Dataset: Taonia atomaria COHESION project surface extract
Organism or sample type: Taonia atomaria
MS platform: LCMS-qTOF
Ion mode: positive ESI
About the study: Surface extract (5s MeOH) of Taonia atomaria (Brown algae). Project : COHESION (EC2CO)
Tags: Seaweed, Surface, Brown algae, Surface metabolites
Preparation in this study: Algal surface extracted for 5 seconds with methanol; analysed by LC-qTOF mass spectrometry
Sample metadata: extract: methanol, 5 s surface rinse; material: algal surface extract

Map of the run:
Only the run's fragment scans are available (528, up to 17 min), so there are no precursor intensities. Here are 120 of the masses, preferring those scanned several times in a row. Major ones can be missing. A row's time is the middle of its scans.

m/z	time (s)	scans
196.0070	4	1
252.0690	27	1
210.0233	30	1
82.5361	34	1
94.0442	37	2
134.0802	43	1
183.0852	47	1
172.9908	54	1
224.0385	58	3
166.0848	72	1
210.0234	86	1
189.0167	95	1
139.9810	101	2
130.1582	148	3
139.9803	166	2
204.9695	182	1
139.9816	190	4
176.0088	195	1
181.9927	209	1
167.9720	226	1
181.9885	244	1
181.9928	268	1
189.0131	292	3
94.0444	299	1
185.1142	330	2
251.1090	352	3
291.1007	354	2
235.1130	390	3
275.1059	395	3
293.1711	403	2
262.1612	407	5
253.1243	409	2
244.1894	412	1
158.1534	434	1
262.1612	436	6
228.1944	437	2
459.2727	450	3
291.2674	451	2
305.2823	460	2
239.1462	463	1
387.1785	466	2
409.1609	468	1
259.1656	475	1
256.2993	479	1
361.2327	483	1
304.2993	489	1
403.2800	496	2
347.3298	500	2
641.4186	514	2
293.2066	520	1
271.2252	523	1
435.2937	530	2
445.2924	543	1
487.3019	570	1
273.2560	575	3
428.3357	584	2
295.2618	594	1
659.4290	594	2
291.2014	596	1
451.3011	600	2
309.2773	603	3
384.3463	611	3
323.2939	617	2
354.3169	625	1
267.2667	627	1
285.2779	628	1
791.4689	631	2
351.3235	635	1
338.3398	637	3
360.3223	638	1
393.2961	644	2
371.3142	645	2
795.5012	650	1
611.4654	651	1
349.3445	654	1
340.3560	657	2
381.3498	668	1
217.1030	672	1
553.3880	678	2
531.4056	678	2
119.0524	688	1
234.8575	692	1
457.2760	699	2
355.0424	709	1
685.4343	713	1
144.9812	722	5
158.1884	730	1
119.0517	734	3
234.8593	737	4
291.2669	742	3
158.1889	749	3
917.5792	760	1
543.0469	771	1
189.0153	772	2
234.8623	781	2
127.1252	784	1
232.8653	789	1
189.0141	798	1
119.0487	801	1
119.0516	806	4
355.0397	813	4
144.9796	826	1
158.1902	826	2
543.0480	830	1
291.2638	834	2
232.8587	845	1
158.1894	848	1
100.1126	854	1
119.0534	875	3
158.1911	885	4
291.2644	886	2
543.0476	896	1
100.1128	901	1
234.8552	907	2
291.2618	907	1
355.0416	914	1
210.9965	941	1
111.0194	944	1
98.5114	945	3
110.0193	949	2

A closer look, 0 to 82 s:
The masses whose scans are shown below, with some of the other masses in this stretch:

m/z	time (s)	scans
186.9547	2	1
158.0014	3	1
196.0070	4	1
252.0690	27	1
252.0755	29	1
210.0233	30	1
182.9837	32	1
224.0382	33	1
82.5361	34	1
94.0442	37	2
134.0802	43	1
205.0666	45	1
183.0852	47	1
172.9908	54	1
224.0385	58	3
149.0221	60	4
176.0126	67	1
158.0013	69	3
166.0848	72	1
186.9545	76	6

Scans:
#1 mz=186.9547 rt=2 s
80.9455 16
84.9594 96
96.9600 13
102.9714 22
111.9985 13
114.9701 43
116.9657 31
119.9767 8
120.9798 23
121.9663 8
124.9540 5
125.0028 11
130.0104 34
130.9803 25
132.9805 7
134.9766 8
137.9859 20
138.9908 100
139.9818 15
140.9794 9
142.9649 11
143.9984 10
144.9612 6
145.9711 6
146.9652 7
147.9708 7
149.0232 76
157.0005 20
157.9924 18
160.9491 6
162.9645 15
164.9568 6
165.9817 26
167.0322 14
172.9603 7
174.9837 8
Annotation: Reads as inorganic or metal-containing ion.

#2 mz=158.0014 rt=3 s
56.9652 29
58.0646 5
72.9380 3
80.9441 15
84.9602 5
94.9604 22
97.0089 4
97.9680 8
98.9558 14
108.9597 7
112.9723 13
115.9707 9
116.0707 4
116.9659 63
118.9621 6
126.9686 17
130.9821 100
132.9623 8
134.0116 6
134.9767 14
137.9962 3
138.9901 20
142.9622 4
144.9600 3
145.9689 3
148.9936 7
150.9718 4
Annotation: Reads as inorganic or metal-containing ion.

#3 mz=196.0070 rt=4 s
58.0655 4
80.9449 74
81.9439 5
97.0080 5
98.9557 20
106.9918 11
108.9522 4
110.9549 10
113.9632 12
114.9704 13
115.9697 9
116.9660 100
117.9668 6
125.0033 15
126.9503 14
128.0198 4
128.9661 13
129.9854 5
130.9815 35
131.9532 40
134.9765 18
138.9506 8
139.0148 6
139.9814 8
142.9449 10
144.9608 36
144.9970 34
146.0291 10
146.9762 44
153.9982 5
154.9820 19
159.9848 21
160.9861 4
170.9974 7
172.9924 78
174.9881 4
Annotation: Reads as inorganic or metal-containing ion.

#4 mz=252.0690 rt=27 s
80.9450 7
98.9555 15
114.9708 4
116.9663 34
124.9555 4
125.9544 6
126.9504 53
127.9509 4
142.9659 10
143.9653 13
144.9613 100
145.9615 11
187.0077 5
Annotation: Reads as inorganic or metal-containing ion.

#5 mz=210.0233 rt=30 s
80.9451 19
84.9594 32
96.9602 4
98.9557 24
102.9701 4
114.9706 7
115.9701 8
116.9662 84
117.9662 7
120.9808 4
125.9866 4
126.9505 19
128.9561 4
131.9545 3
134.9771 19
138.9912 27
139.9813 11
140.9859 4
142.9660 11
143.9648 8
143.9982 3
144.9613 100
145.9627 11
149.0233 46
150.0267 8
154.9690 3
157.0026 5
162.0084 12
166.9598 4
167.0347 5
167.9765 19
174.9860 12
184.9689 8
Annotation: Reads as inorganic or metal-containing ion.

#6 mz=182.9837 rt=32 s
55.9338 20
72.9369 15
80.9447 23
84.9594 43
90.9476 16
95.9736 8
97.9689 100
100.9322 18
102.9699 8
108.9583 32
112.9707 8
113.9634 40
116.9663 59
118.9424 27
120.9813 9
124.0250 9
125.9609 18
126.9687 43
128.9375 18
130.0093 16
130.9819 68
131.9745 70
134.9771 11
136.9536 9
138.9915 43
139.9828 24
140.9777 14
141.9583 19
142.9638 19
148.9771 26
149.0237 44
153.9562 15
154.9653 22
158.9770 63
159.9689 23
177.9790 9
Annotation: Reads as inorganic or metal-containing ion.

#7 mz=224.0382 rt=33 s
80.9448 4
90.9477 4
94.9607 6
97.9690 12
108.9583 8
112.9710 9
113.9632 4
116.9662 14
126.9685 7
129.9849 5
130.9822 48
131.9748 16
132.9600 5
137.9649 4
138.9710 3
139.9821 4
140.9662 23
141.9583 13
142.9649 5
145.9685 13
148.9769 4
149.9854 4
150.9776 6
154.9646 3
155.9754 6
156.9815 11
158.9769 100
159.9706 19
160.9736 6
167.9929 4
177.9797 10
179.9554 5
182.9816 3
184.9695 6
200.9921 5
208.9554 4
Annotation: Reads as inorganic or metal-containing ion.

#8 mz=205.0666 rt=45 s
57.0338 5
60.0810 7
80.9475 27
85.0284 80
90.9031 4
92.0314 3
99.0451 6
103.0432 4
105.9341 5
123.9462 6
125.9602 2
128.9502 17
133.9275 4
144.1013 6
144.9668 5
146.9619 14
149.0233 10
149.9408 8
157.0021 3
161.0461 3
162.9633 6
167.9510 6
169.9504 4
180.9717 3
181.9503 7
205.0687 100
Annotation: [M+Na]+ of C6H14O6; probably Mannitol, OCC(O)C(O)C(O)C(O)CO or a near isomer.
Annotated peaks: m/z 205.0687 C6H14NaO6+ (precursor); m/z 85.0284 C4H5O2+; m/z 57.0338 C3H5O+

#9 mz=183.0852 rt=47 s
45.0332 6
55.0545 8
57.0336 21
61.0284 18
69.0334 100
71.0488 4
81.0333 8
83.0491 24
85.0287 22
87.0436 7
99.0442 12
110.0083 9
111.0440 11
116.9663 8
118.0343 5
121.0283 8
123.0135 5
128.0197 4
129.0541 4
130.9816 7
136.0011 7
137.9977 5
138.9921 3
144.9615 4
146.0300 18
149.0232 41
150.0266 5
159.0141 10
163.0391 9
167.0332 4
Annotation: Elutes with scan 8, and the two masses fit one molecule, C6H14O6, as [M+Na]+ there and [M+H]+ here. Tentatively Mannitol, OCC(O)C(O)C(O)C(O)CO or a related isomer (C6H14O6, [M+H]+).
Annotated peaks: m/z 129.0541 C6H9O3+ loss of 3 H2O; m/z 111.0440 C6H7O2+; m/z 99.0442 C5H7O2+; m/z 87.0436 C4H7O2+; m/z 85.0287 C4H5O2+; m/z 83.0491 C5H7O+; m/z 81.0333 C5H5O+; m/z 71.0488 C4H7O+; m/z 69.0334 C4H5O+; m/z 61.0284 C2H5O2+; m/z 57.0336 C3H5O+; m/z 55.0545 C4H7+; m/z 45.0332 C2H5O+

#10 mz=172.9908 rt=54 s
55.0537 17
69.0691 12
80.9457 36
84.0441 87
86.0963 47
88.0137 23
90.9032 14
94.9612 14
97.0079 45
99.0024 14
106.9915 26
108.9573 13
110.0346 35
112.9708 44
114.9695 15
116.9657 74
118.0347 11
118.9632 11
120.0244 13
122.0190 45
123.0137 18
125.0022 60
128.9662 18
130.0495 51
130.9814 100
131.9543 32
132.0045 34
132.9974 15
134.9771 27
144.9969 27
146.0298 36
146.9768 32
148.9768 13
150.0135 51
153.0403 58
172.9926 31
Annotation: Precursor loses CO to 144.9969, C2H2O to 130.9814, C2H4O2 to 112.9708. No confident formula. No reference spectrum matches.

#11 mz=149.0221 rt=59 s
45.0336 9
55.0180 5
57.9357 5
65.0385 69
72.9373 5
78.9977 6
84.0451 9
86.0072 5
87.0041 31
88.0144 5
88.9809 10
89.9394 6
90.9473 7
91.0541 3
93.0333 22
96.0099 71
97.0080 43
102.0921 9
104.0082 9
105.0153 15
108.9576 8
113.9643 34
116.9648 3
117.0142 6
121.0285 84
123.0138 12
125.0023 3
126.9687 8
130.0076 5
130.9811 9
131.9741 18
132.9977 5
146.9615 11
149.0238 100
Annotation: The ion is C8H5O3+.

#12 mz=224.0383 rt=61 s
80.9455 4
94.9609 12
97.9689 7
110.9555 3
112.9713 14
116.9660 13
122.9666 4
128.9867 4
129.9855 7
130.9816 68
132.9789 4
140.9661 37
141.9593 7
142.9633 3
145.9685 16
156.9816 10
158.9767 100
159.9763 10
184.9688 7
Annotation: Reads as inorganic or metal-containing ion.

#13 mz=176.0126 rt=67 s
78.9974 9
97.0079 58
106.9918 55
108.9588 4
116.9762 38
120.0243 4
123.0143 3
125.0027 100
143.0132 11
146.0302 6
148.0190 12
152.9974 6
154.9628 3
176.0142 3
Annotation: Likely calcium adduct ion: CaC8H8O2+.

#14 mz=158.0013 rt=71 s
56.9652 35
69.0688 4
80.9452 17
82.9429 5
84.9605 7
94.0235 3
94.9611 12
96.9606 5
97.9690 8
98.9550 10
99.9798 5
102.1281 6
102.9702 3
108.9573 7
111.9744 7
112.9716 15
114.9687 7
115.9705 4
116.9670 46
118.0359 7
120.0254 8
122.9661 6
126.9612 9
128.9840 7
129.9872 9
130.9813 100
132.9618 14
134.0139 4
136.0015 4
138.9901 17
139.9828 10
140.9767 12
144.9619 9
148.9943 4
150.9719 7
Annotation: Reads as inorganic or metal-containing ion.

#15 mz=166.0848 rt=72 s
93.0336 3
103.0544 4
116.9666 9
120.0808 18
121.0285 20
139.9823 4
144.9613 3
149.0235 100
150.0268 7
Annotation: The ion is C9H12NO2+. Some main peaks are unassigned, so the spectrum may be mixed.

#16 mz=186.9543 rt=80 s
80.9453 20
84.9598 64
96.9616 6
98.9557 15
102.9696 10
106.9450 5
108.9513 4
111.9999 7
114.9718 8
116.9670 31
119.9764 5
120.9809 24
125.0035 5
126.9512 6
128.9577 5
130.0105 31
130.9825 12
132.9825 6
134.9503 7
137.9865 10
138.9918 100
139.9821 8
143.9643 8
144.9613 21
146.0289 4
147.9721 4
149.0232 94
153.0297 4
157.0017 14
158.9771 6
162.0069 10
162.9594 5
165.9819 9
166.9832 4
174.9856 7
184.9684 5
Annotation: Reads as inorganic or metal-containing ion.

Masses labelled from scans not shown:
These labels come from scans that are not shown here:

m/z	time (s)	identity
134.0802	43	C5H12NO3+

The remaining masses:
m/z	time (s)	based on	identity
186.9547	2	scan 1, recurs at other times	probably an inorganic or metal-containing ion (perhaps background, or a peak's tail)
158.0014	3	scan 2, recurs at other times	probably an inorganic or metal-containing ion (perhaps background, or a peak's tail)
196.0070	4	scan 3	probably an inorganic or metal-containing ion
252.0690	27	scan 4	probably an inorganic or metal-containing ion
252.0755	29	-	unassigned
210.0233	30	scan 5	probably an inorganic or metal-containing ion
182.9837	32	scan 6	probably an inorganic or metal-containing ion
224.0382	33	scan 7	probably an inorganic or metal-containing ion
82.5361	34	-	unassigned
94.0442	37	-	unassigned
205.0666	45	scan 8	likely Mannitol or an isomer, C6H14O6 [M+Na]+
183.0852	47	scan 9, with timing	probably [M+H]+ of the molecule that gives 205.0666 (likely Mannitol or an isomer)
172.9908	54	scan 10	unassigned
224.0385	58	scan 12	probably an inorganic or metal-containing ion
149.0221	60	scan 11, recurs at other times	probably C8H5O3+ (perhaps background, or a peak's tail)
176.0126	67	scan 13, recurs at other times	probably a calcium adduct ion (perhaps background, or a peak's tail)
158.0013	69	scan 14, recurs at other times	probably an inorganic or metal-containing ion (perhaps background, or a peak's tail)
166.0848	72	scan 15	probably C9H12NO2+ (the spectrum may be mixed)
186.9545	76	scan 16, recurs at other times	probably an inorganic or metal-containing ion (perhaps background, or a peak's tail)

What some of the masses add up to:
- At 45 s, 2 masses probably come from one molecule, likely Mannitol or an isomer (C6H14O6): 205.0666 [M+Na]+ and 183.0852 [M+H]+.